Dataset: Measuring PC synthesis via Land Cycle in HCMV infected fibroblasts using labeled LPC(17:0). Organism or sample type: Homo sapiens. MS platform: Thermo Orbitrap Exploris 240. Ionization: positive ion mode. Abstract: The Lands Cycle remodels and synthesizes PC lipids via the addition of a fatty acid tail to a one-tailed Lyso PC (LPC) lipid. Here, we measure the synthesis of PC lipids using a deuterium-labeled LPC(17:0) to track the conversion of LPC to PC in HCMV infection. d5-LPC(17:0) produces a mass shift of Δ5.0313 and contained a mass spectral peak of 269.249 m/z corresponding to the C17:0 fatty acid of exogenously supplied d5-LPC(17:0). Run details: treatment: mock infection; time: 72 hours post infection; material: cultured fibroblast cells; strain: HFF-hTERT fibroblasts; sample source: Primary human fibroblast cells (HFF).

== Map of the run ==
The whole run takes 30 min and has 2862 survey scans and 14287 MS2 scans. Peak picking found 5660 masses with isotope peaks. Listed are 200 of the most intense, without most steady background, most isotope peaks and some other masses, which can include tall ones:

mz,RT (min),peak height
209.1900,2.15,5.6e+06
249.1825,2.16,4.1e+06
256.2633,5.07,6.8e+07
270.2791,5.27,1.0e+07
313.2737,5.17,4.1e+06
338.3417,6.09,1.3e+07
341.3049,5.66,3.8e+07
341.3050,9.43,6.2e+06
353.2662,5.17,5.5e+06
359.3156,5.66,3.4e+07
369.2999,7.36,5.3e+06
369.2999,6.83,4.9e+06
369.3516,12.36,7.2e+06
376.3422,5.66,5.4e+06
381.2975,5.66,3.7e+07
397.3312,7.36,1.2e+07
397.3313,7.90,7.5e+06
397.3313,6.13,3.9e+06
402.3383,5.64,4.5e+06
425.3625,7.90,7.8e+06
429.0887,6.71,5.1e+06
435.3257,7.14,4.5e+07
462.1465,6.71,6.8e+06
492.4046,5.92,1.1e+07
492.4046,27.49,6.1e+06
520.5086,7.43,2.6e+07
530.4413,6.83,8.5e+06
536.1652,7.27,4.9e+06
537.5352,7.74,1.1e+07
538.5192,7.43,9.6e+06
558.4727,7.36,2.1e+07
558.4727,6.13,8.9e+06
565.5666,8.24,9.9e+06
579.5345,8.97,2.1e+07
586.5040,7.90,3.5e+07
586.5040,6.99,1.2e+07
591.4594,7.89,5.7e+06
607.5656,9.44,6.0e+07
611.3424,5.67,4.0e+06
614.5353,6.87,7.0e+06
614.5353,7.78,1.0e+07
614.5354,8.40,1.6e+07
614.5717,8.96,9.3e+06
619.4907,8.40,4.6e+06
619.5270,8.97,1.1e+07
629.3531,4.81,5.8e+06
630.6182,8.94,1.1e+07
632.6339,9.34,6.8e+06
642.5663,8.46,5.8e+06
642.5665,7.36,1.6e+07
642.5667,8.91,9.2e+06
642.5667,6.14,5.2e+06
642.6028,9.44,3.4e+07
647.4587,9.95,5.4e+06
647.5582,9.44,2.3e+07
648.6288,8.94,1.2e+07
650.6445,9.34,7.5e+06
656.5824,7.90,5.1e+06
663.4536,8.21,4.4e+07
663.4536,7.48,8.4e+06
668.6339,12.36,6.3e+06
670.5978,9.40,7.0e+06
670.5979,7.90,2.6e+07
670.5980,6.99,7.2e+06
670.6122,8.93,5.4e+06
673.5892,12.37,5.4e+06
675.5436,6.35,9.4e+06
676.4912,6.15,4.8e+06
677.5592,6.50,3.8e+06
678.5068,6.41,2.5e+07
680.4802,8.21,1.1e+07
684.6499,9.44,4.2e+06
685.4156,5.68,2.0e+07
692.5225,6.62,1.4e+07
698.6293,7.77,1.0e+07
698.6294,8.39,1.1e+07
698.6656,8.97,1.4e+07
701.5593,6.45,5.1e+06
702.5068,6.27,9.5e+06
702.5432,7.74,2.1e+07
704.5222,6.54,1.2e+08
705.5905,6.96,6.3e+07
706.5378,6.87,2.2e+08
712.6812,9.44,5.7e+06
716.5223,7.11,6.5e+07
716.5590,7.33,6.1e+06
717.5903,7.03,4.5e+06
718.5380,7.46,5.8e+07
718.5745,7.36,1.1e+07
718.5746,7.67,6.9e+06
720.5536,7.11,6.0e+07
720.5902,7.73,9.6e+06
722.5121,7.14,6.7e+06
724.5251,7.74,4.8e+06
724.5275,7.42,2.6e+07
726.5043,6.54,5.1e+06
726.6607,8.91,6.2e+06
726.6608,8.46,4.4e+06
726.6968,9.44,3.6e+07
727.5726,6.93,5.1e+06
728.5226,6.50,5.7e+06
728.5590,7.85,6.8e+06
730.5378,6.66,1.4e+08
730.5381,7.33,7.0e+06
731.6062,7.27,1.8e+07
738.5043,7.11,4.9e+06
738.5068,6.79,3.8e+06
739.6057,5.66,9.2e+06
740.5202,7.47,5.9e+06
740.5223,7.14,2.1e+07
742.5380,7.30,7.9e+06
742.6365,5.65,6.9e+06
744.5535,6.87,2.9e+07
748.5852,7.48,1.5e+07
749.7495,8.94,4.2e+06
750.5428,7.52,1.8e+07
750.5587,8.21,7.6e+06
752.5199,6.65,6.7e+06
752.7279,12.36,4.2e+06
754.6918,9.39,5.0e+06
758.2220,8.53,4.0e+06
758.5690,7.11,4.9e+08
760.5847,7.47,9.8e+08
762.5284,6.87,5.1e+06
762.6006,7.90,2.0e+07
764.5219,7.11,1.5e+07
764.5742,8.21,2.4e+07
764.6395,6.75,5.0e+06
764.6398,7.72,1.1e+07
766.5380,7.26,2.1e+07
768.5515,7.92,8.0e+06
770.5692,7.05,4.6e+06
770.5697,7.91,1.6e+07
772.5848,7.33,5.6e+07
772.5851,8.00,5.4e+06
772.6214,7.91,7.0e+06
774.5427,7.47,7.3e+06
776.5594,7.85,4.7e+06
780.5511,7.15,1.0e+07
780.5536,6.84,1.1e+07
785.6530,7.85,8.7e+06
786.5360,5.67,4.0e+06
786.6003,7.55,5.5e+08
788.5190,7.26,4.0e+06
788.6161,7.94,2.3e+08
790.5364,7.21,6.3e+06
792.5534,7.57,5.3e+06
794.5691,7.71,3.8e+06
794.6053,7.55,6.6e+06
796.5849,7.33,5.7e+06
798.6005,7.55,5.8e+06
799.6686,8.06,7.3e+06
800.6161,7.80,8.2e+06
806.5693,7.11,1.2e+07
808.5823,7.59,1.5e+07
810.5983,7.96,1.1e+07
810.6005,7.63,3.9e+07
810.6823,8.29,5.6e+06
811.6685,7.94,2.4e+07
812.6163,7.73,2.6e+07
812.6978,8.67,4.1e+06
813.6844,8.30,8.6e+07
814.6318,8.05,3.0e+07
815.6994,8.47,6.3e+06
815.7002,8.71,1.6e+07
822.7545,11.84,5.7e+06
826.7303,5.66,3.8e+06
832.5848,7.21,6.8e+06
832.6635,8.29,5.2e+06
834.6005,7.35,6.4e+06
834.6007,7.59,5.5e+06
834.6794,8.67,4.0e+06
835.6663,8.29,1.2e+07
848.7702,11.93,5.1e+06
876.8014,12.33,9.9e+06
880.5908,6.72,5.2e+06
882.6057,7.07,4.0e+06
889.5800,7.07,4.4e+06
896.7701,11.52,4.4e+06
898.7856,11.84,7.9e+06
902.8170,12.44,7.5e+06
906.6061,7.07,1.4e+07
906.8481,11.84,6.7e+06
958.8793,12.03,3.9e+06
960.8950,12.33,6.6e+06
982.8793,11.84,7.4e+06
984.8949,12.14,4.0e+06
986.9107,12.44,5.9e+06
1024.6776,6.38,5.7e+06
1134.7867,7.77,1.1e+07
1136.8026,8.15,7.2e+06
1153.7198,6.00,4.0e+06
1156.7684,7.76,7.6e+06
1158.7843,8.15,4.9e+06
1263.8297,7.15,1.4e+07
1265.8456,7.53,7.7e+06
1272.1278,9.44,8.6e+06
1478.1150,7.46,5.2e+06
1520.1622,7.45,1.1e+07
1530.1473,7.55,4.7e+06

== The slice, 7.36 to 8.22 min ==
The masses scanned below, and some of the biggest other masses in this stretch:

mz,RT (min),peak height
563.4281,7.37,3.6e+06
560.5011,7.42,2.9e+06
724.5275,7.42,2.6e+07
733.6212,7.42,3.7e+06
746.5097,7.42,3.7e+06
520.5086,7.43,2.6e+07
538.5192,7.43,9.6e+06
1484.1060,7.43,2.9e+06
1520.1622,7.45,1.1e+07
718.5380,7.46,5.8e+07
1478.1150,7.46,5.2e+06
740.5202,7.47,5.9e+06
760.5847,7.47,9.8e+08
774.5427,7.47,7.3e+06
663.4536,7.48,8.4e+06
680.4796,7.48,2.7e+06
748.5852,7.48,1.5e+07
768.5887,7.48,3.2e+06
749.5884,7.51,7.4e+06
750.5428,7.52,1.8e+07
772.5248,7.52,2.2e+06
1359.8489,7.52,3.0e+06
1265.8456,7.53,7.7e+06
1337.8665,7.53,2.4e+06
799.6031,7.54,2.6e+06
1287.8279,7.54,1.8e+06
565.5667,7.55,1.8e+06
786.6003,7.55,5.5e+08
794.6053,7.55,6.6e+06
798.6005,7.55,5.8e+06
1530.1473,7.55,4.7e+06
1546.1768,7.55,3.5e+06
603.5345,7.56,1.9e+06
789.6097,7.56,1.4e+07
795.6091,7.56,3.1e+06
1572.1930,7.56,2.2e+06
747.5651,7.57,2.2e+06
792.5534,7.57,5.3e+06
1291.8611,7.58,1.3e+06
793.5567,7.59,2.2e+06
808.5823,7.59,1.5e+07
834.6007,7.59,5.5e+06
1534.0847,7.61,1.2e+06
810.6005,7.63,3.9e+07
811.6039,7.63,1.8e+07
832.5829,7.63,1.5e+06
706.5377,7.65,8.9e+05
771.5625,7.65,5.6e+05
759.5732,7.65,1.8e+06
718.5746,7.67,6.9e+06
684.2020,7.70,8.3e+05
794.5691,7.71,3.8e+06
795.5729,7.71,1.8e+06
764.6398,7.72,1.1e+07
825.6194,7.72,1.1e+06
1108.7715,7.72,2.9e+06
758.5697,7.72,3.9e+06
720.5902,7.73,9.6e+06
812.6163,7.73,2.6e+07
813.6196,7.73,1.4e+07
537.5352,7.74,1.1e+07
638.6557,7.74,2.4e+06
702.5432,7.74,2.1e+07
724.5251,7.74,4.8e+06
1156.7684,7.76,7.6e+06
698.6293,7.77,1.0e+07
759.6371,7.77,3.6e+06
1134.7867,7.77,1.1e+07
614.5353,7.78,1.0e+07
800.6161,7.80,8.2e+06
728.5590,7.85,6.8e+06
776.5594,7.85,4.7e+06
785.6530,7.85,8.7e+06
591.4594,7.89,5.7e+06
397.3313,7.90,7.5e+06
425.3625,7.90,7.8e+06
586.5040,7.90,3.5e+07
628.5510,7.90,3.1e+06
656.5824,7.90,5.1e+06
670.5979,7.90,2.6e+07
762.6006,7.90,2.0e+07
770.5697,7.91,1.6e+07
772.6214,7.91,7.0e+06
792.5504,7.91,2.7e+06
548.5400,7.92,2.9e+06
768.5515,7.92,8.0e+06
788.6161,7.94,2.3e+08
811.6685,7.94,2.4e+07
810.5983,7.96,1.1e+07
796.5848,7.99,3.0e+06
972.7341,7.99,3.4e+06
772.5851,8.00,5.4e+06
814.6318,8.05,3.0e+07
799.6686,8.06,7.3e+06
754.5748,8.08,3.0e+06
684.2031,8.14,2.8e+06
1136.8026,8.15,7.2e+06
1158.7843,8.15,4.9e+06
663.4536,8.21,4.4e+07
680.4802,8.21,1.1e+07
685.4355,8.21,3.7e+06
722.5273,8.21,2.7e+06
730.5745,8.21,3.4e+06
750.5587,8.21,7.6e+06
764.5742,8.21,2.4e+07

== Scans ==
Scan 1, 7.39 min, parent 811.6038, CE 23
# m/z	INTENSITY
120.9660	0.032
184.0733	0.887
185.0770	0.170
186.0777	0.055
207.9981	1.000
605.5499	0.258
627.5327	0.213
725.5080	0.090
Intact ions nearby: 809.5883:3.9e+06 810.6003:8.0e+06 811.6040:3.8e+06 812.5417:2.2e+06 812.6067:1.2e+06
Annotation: Composition C46H85NO8P+; not identified further. (p = 0.94) Class: Glycerophospholipids. What was isolated is the M+1 isotope of that ion.

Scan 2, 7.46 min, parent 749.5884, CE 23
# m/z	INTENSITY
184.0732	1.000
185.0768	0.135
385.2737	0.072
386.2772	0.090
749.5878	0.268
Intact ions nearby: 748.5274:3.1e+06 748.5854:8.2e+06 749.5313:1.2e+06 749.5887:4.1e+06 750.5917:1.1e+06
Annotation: Probably PC 33:0, C41H82NO8P, as [M+H]+. What was isolated is the M+1 isotope of that ion. (p = 0.79)

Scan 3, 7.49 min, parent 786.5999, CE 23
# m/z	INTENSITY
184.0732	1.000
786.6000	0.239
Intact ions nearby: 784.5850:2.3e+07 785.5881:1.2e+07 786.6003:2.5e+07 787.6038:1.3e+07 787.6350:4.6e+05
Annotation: Tentative composition C44H85NO8P+. (p = 0.84). Class: Glycerophospholipids.
Peak assignments: 786.6000: C44H85NO8P+ precursor; 184.0732: C5H15NO4P+

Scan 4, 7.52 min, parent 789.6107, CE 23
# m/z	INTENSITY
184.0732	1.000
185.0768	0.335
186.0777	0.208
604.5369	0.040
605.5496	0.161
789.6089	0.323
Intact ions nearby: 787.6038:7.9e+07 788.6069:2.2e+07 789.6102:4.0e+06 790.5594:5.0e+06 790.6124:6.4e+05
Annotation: Tentative composition C43H86N2O8P+.
Peak assignments: 789.6089: C43H86N2O8P+ precursor; 605.5496: C39H73O4+; 184.0732: C5H15NO4P+

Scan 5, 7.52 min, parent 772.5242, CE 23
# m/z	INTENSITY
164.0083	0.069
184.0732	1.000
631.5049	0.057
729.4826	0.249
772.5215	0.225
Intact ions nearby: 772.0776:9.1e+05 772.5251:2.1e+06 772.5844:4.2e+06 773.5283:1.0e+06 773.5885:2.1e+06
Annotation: Tentative composition C43H76NNaO7P+. (p = 0.79) The spectrum may be mixed.
Peak assignments: 772.5215: C43H76NNaO7P+ precursor; 729.4826: C41H71NaO7P+ (loss of C2H5N); 631.5049: C41H68NaO3+; 164.0083: C2H8NNaO4P+

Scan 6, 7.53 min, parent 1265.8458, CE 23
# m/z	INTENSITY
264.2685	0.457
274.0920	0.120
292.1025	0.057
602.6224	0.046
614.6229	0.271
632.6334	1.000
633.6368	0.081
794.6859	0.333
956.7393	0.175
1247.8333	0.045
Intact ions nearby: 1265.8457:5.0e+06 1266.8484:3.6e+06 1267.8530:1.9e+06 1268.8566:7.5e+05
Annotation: Composition C65H121N2O21+; not identified further. Some main peaks are unassigned, so the spectrum may be mixed.

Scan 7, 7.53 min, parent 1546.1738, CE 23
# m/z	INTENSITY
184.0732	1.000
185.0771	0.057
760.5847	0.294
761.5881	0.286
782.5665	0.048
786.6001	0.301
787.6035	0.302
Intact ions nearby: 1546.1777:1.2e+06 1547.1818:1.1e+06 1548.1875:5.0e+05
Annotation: Tentative composition C84H168N2NaO16P2+. This ion alone may not settle the call. Some main peaks are unassigned, so the spectrum may be mixed.

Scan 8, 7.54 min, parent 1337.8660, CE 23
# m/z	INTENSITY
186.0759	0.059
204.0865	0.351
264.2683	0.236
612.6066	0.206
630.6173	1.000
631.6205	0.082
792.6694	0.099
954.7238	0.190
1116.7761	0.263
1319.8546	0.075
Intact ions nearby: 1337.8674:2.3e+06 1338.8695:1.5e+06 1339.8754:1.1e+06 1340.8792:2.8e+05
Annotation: Composition C68H125N2O23+; not identified further. Some main peaks are unassigned, so the spectrum may be mixed.

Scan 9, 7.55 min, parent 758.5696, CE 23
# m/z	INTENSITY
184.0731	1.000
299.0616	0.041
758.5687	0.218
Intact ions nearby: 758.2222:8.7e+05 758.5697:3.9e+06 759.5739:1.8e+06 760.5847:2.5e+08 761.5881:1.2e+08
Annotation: Lipid: PC 34:2 (C42H80NO8P, [M+H]+).
Peak assignments: 758.5687: C42H81NO8P+ precursor; 184.0731: C5H15NO4P+

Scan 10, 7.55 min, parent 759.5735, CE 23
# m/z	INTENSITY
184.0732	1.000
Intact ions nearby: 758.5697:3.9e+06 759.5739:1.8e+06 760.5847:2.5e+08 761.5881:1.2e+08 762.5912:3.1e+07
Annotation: Tentatively the lipid PC 34:2 (C42H80NO8P, [M+H]+). What was isolated is the M+1 isotope of that ion. (p = 0.50)

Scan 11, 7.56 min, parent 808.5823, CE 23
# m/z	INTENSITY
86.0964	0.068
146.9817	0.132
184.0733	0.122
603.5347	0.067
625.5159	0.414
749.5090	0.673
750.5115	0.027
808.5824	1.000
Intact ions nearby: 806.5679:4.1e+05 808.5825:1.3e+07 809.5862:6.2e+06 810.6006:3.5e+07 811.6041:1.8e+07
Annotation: Composition C44H84NNaO8P+; not identified further. (p = 0.95). Class: Glycerophospholipids.
Peak assignments: 808.5824: C44H84NNaO8P+ precursor; 749.5090: C41H75NaO8P+ (loss of C3H9N); 603.5347: C39H71O4+; 146.9817: C2H5NaO4P+; 86.0964: C5H12N+

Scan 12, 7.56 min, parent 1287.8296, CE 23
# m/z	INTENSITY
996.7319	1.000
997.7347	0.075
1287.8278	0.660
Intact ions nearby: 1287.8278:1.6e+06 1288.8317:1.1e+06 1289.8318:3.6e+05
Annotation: Ion C65H120N2NaO21+, likely [M+Na]+ of C65H120N2O21; structure open. (p = 0.82). Class: Sphingolipids.
Ranked candidates for C65H120N2O21 [M+Na]+: GM3 d18:1/24:0, CCCCCCCCCCCCCC=CC(O)C(COC1OC(CO)C(OC2OC(CO)C(O)C(OC3(C(=O)O)CC(O)C(NC(C)=O)C(C(O)C(O)CO)O3)C2O)C(O)C1O)NC(=O)CCCCCCCCCCCCCCCCCCCCCCC 0.14; CCCCCCCCCCCCCCCCCCCCCC=CC(O)C(COC1OC(CO)C(OC2OC(CO)C(O)C(OC3(C(=O)O)CC(O)C(NC(C)=O)C(C(O)C(O)CO)O3)C2O)C(O)C1O)NC(=O)CCCCCCCCCCCCCCC 0.05; CCCCCCCCCCCCCCCCCCCC=CC(O)C(COC1OC(CO)C(OC2OC(CO)C(O)C(OC3(C(=O)O)CC(O)C(NC(C)=O)C(C(O)C(O)CO)O3)C2O)C(O)C1O)NC(=O)CCCCCCCCCCCCCCCCC 0.04; GM3 d20:1/22:0, CCCCCCCCCCCCCCCC=CC(O)C(COC1OC(CO)C(OC2OC(CO)C(O)C(OC3(C(=O)O)CC(O)C(NC(C)=O)C(C(O)C(O)CO)O3)C2O)C(O)C1O)NC(=O)CCCCCCCCCCCCCCCCCCCCC 0.03; none of these 0.74

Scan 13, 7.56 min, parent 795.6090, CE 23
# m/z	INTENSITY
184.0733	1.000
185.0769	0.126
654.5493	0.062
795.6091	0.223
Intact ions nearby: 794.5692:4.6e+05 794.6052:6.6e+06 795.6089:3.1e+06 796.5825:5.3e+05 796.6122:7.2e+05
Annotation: Probably PC O-38:5, C46H84NO7P, as [M+H]+. What was isolated is the M+1 isotope of that ion. (p = 0.90)

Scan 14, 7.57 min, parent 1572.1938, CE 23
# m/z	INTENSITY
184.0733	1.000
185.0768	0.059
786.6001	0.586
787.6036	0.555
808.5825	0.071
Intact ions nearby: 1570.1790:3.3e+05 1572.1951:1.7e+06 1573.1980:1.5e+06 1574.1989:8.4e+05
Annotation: Appears at about the same time as scan 11, and together they fit one molecule, C44H84NO8P, as [M+Na]+ there and [2M+H]+ here. So this ion is probably C88H169N2O16P2+.

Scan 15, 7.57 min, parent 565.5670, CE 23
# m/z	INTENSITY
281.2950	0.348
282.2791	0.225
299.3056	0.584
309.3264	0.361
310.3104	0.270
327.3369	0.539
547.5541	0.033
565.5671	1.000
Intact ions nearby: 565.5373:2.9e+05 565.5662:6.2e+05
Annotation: Likely N-[2-(hexadecanoylamino)ethyl]octadecanamide, CCCCCCCCCCCCCCCCCC(=O)NCCNC(=O)CCCCCCCCCCCCCCC or a close isomer (C36H72N2O2, [M+H]+). (p = 0.71).
Peak assignments: 565.5671: C36H73N2O2+ precursor; 327.3369: C20H43N2O+; 310.3104: C20H40NO+; 309.3264: C20H41N2+; 299.3056: C18H39N2O+; 282.2791: C18H36NO+; 281.2950: C18H37N2+

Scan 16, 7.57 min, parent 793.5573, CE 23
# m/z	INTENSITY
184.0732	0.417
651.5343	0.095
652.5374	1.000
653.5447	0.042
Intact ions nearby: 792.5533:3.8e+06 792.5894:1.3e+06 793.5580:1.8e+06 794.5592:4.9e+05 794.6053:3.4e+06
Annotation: Composition C45H79NO8P+; not identified further. What was isolated is the M+1 isotope of that ion.

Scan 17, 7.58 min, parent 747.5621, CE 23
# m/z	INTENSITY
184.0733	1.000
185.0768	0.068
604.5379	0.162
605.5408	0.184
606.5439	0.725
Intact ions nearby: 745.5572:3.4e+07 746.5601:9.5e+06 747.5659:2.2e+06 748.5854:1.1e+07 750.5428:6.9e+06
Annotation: Tentative composition C40H80N2O8P+. This ion alone may not settle the call. (p = 0.59).
Peak assignments: 606.5439: C38H72NO4+; 184.0733: C5H15NO4P+

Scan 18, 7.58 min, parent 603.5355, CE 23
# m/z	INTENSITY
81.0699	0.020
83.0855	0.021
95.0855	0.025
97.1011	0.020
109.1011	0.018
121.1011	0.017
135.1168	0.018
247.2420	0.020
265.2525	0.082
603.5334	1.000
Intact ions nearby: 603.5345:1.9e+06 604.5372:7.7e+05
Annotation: Composition C39H71O4+; not identified further. (p = 1.00). Class: Glycerolipids.
Peak assignments: 603.5334: C39H71O4+ precursor; 265.2525: C18H33O+; 247.2420: C18H31+; 135.1168: C10H15+; 121.1011: C9H13+; 109.1011: C8H13+; 97.1011: C7H13+; 95.0855: C7H11+; 83.0855: C6H11+; 81.0699: C6H9+

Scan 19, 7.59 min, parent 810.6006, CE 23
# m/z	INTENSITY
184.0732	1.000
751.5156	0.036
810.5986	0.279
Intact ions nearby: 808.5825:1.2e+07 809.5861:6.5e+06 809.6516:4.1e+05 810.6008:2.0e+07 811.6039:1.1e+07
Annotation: [M+H]+ of PC 38:4, C46H84NO8P. (p = 0.99).
Peak assignments: 810.5986: C46H85NO8P+ precursor; 184.0732: C5H15NO4P+

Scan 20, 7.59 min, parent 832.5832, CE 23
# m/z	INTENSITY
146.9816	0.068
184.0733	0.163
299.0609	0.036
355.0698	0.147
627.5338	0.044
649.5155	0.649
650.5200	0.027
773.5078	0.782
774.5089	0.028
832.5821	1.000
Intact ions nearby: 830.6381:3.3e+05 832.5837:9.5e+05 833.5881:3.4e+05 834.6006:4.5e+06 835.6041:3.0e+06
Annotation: Comes out with scan 19, and together they fit one molecule, C46H84NO8P, as [M+H]+ there and [M+Na]+ here. That would make the ion C46H84NNaO8P+.
Peak assignments: 832.5821: C46H84NNaO8P+ precursor; 773.5078: C43H75NaO8P+ (loss of C3H9N); 146.9816: C2H5NaO4P+

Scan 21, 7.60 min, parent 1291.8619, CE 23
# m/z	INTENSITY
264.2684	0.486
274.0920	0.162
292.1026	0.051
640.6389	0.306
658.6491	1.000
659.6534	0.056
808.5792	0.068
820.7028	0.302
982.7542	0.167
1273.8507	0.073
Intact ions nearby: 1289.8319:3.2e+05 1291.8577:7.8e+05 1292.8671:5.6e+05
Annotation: Ion C67H123N2O21+, likely [M+H]+ of C67H122N2O21; structure open. Some main peaks are unassigned, so the spectrum may be mixed.

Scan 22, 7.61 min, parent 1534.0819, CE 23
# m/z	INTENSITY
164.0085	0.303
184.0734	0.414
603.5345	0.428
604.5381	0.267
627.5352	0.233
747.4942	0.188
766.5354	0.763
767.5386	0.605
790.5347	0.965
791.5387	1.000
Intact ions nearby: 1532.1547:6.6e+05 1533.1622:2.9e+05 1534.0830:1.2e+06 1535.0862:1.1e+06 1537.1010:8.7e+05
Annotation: Tentative composition C84H156N2NaO16P2+. This ion alone may not settle the call. Some main peaks are unassigned, so the spectrum may be mixed.

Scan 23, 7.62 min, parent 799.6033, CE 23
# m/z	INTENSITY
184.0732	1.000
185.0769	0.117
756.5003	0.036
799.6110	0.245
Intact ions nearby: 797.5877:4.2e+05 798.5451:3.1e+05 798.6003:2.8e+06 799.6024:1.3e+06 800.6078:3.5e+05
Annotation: Tentative composition C45H85NO8P+.

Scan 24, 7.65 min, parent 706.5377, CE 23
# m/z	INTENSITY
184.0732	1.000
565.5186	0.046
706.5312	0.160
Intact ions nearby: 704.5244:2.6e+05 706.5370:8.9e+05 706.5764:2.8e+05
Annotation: Ion C38H77NO8P+, likely [M+H]+ of C38H76NO8P; structure open. (p = 0.97). Class: Glycerophospholipids.
Peak assignments: 706.5312: C38H77NO8P+ precursor; 565.5186: C36H69O4+; 184.0732: C5H15NO4P+

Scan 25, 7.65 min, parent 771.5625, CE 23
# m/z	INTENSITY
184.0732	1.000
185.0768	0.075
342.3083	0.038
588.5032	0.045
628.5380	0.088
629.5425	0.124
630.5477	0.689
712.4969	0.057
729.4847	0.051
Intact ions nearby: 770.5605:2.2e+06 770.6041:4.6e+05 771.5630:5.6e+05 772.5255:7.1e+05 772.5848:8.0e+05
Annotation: Tentative composition C42H80N2O8P+. (p = 0.79).
Peak assignments: 184.0732: C5H15NO4P+

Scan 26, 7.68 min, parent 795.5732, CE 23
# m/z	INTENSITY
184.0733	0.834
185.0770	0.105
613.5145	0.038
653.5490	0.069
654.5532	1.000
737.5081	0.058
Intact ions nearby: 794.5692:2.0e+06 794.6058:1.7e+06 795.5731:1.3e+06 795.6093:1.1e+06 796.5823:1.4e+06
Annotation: Tentative composition C45H81NO8P+. What was isolated is the M+1 isotope of that ion.

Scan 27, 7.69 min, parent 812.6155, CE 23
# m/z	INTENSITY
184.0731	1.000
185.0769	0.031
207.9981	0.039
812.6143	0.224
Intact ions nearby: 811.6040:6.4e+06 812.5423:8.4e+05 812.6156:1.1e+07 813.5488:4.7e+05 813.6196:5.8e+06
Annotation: Ion C46H87NO8P+, likely [M+H]+ of C46H86NO8P; structure open. (p = 0.99). Class: Glycerophospholipids.
Peak assignments: 812.6143: C46H87NO8P+ precursor; 184.0731: C5H15NO4P+

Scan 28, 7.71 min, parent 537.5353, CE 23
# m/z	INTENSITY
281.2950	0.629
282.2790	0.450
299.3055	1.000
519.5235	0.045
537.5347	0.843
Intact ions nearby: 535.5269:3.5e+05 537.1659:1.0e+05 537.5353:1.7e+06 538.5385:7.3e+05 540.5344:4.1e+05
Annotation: Composition C34H69N2O2+; not identified further. (p = 1.00). Class: Fatty Acyls.
Peak assignments: 537.5347: C34H69N2O2+ precursor; 519.5235: C34H67N2O+ (loss of H2O); 299.3055: C18H39N2O+; 282.2790: C18H36NO+; 281.2950: C18H37N2+

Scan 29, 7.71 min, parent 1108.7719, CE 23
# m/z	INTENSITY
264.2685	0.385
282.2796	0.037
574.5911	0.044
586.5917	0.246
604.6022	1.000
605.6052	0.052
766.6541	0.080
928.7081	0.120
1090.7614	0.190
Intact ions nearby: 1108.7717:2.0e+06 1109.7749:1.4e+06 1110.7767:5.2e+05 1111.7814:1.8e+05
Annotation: Composition C58H110NO18+; not identified further. Some main peaks are unassigned, so the spectrum may be mixed.

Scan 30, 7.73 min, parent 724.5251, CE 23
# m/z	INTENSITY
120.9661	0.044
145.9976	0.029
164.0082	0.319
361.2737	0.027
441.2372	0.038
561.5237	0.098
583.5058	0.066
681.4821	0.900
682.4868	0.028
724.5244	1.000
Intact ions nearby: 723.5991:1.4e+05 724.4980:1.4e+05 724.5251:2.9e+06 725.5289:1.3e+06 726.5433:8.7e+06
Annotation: Ion C39H76NNaO7P+, likely [M+Na]+ of C39H76NO7P; structure open. (p = 0.97). Class: Glycerophospholipids.
Peak assignments: 724.5244: C39H76NNaO7P+ precursor; 681.4821: C37H71NaO7P+ (loss of C2H5N); 583.5058: C37H68NaO3+; 561.5237: C37H69O3+; 441.2372: C21H39NaO6P+; 164.0082: C2H8NNaO4P+

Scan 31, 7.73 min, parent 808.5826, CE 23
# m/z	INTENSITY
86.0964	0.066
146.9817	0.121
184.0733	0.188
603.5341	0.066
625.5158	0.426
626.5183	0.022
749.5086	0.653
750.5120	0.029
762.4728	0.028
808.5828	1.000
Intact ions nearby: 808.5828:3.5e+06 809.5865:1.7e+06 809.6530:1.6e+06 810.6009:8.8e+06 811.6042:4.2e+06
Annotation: Tentative composition C44H84NNaO8P+. (p = 0.77). Class: Glycerophospholipids.
Peak assignments: 808.5828: C44H84NNaO8P+ precursor; 749.5086: C41H75NaO8P+ (loss of C3H9N); 603.5341: C39H71O4+; 146.9817: C2H5NaO4P+; 86.0964: C5H12N+

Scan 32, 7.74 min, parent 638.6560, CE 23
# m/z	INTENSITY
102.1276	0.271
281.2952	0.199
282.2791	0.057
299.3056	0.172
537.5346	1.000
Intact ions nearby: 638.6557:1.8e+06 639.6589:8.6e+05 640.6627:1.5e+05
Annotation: Candidate ion formulas, none certain: C40H84N3O2+, score 0.58. Under C40H84N3O2+: fragments: 537.5346 C34H69N2O2+, 299.3056 C18H39N2O+, 282.2791 C18H36NO+, 281.2952 C18H37N2+, 102.1276 C6H16N+. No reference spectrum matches.

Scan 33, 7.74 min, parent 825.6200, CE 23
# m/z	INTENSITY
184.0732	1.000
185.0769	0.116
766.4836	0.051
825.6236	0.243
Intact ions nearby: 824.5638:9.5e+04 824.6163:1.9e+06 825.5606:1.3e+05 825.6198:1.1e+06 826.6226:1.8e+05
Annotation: Tentative composition C47H87NO8P+.

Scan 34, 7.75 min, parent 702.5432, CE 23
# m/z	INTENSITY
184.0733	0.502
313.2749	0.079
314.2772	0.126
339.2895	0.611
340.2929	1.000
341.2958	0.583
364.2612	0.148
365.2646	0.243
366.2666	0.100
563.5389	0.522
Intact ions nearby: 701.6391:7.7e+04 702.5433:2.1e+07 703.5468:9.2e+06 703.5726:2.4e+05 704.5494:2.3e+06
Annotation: Comes out with scan 30, and the two masses fit one molecule, C39H76NO7P, as [M+Na]+ there and [M+H]+ here. The ion is then C39H77NO7P+.
Peak assignments: 563.5389: C37H71O3+; 364.2612: C18H39NO4P+; 339.2895: C21H39O3+; 184.0733: C5H15NO4P+

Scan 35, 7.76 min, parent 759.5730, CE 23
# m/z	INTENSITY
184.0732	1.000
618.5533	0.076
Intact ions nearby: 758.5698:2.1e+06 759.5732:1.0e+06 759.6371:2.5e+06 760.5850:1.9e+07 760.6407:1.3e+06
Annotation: Composition C42H81NO8P+; not identified further. (p = 0.98) Class: Glycerophospholipids. What was isolated is the M+1 isotope of that ion. The spectrum may be mixed.

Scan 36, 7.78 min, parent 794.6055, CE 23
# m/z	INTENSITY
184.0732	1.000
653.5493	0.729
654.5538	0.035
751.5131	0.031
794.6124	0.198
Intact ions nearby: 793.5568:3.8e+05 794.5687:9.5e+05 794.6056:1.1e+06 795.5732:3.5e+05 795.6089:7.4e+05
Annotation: Lipid: PC O-38:5 (C46H84NO7P, [M+H]+).
Peak assignments: 794.6124: C46H85NO7P+ precursor; 184.0732: C5H15NO4P+

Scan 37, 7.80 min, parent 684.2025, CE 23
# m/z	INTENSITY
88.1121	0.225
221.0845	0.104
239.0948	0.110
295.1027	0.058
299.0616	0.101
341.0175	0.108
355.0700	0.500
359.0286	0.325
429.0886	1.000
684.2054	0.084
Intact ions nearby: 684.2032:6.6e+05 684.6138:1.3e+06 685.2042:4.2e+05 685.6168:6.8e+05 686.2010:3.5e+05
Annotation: Reads as siloxane background ion. (p = 0.95) The spectrum may be mixed.

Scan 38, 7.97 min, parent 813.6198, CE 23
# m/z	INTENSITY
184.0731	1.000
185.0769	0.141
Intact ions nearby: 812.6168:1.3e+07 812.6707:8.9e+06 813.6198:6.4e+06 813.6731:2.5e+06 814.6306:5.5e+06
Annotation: [M+H]+ of PC 38:3, C46H86NO8P. What was isolated is the M+1 isotope of that ion. (p = 0.92)

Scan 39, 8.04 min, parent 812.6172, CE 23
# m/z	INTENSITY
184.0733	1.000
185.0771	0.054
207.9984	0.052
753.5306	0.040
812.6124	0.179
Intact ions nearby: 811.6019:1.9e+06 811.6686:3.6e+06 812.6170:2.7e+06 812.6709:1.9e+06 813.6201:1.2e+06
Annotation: phosphatidylcholine; PC 38:3; C46H86NO8P; [M+H]+. Sum composition; the individual chains are not resolved.
Peak assignments: 812.6124: C46H87NO8P+ precursor; 184.0733: C5H15NO4P+

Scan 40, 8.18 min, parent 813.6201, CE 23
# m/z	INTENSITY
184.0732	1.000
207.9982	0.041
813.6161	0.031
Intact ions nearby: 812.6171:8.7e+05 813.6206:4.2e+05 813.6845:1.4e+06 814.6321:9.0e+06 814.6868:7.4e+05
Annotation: Probably PC 38:3, C46H86NO8P, as [M+H]+. What was isolated is the M+1 isotope of that ion. (p = 0.88) The spectrum may be mixed.

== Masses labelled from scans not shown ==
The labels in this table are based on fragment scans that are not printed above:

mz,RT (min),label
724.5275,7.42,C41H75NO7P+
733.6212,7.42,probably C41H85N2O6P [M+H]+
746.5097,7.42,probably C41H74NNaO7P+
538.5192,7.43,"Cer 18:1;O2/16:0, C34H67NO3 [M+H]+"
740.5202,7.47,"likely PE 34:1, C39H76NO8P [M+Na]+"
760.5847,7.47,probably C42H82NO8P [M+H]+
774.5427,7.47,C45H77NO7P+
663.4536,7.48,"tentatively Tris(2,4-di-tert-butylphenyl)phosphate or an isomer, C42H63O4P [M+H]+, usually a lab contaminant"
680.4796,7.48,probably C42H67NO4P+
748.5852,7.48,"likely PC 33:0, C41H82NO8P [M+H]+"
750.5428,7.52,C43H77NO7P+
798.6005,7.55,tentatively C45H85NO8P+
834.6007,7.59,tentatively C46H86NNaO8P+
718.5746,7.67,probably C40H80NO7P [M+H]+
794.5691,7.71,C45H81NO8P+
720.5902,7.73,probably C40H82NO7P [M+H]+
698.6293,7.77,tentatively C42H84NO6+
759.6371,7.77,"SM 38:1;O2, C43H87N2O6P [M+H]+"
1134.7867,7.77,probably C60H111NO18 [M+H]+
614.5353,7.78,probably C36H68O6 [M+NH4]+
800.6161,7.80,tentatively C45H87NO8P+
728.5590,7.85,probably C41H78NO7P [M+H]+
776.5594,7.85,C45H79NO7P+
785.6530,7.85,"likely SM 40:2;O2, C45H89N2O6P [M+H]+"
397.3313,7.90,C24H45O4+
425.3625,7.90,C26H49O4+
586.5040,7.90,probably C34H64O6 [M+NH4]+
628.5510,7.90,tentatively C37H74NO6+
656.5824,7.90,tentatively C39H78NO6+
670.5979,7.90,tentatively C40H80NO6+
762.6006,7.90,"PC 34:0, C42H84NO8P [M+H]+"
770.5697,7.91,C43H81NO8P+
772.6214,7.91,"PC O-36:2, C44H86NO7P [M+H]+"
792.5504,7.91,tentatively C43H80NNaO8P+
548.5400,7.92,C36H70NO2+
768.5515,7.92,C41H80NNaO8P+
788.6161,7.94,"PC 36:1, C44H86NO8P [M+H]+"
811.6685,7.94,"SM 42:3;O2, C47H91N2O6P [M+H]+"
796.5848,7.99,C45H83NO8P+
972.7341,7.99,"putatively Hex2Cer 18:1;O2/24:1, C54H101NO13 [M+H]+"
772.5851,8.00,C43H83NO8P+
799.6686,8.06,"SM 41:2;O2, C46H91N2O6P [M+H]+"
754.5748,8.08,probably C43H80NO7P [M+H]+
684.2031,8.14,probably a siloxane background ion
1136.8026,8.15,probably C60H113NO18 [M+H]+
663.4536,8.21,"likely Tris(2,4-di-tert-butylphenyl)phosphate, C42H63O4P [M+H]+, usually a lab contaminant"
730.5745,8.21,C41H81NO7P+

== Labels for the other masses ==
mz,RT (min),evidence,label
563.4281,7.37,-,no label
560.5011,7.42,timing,probably [M+Na]+ of the molecule that gives 538.5192 (Cer 18:1;O2/16:0)
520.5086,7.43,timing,probably [M+H-H2O]+ of the molecule that gives 538.5192 (Cer 18:1;O2/16:0)
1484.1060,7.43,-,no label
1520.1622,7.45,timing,probably [2M+H]+ of the molecule that gives 760.5847 (C42H82NO8P)
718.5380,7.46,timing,probably [M+H]+ of the molecule that gives 740.5202 (likely PE 34:1)
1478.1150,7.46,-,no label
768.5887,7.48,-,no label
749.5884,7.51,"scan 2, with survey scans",probably an isotope peak of 748.5852
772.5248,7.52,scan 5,tentatively C43H76NNaO7P+ (the spectrum may be mixed)
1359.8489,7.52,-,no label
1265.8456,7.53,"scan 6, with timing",probably [M+H]+ of the molecule that gives 1287.8279 (C65H120N2O21)
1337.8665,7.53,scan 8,probably C68H125N2O23+ (the spectrum may be mixed)
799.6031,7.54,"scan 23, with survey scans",probably an isotope peak of 798.6005
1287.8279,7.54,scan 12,probably C65H120N2O21 [M+Na]+
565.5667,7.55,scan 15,"likely N-[2-(hexadecanoylamino)ethyl]octadecanamide or an isomer, C36H72N2O2 [M+H]+, usually a lab contaminant"
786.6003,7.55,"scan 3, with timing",probably [M+H]+ of the molecule that gives 808.5823 (C44H84NO8P)
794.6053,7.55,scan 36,"PC O-38:5, C46H84NO7P [M+H]+"
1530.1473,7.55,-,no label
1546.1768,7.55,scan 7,tentatively C84H168N2NaO16P2+ (the spectrum may be mixed)
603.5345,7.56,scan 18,C39H71O4+
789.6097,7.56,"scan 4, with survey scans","probably an isotope peak of 786.6003, and not the ion that its scan alone suggests"
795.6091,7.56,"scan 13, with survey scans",probably an isotope peak of 794.6053
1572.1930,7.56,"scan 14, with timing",probably [2M+H]+ of the molecule that gives 808.5823 (C44H84NO8P)
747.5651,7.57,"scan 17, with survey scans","probably an isotope peak of 744.5538, and not the ion that its scan alone suggests"
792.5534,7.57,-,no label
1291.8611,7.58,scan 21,probably C67H122N2O21 [M+H]+ (the spectrum may be mixed)
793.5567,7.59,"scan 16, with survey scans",probably an isotope peak of 792.5534
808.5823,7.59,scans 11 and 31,"C44H84NNaO8P+, which with 786.6003 and 1572.1930 fits [M+Na]+ of C44H84NO8P"
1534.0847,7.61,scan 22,tentatively C84H156N2NaO16P2+ (the spectrum may be mixed)
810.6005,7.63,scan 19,"PC 38:4, C46H84NO8P [M+H]+"
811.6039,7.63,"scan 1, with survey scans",probably an isotope peak of 810.6005
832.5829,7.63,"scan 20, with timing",probably [M+Na]+ of the molecule that gives 810.6005 (PC 38:4)
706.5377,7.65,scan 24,probably C38H76NO8P [M+H]+
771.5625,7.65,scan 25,tentatively C42H80N2O8P+
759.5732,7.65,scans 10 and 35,perhaps an isotope peak of C42H81NO8P+
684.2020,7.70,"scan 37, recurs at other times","probably a siloxane background ion (perhaps background, or a peak's tail)"
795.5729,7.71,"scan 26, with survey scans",probably an isotope peak of 794.5691
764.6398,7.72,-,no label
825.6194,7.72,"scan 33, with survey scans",probably an isotope peak of 824.6163
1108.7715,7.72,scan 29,probably C58H110NO18+ (the spectrum may be mixed)
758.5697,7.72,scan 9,"PC 34:2, C42H80NO8P [M+H]+"
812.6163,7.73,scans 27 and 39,"PC 38:3, C46H86NO8P [M+H]+"
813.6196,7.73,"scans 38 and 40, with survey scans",probably an isotope peak of 812.6163
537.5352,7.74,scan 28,C34H69N2O2+
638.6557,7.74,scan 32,no label
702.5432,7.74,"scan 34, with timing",probably [M+H]+ of the molecule that gives 724.5251 (C39H76NO7P)
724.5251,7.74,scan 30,probably C39H76NO7P [M+Na]+
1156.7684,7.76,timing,probably [M+Na]+ of the molecule that gives 1134.7867 (C60H111NO18)
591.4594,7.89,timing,probably [M+Na]+ of the molecule that gives 586.5040 (C34H64O6)
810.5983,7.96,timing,probably [M+Na]+ of the molecule that gives 788.6161 (PC 36:1)
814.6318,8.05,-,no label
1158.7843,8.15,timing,probably [M+Na]+ of the molecule that gives 1136.8026 (C60H113NO18)
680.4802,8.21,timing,"probably [M+NH4]+ of the molecule that gives 663.4536 (likely Tris(2,4-di-tert-butylphenyl)phosphate), usually a lab contaminant"
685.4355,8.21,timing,"probably [M+Na]+ of the molecule that gives 663.4536 (likely Tris(2,4-di-tert-butylphenyl)phosphate), usually a lab contaminant"
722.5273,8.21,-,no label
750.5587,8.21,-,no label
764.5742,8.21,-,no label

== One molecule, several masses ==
- At 7.43 min, 3 masses probably come from one molecule, Cer 18:1;O2/16:0 (C34H67NO3): 538.5192 [M+H]+, 560.5011 [M+Na]+ and 520.5086 [M+H-H2O]+.
- At 7.47 min, 2 masses probably come from one molecule, likely PE 34:1 (C39H76NO8P): 740.5202 [M+Na]+ and 718.5380 [M+H]+.
- At 7.47 min, 2 masses probably come from one molecule, C42H82NO8P: 760.5847 [M+H]+ and 1520.1622 [2M+H]+.
- At 7.54 min, 2 masses probably come from one molecule, C65H120N2O21: 1287.8279 [M+Na]+ and 1265.8456 [M+H]+.
- At 7.59 min, 3 masses probably come from one molecule, C44H84NO8P: 808.5823 [M+Na]+, 786.6003 [M+H]+ and 1572.1930 [2M+H]+.
- At 7.63 min, 2 masses probably come from one molecule, PC 38:4 (C46H84NO8P): 810.6005 [M+H]+ and 832.5829 [M+Na]+.
- At 7.74 min, 2 masses probably come from one molecule, C39H76NO7P: 724.5251 [M+Na]+ and 702.5432 [M+H]+.
- At 7.77 min, 2 masses probably come from one molecule, C60H111NO18: 1134.7867 [M+H]+ and 1156.7684 [M+Na]+.
- At 7.90 min, 2 masses probably come from one molecule, C34H64O6: 586.5040 [M+NH4]+ and 591.4594 [M+Na]+.
- At 7.94 min, 2 masses probably come from one molecule, PC 36:1 (C44H86NO8P): 788.6161 [M+H]+ and 810.5983 [M+Na]+.
- At 8.15 min, 2 masses probably come from one molecule, C60H113NO18: 1136.8026 [M+H]+ and 1158.7843 [M+Na]+.
- At 8.21 min, 3 masses probably come from one molecule, likely Tris(2,4-di-tert-butylphenyl)phosphate (C42H63O4P), usually a lab contaminant: 663.4536 [M+H]+, 685.4355 [M+Na]+ and 680.4802 [M+NH4]+.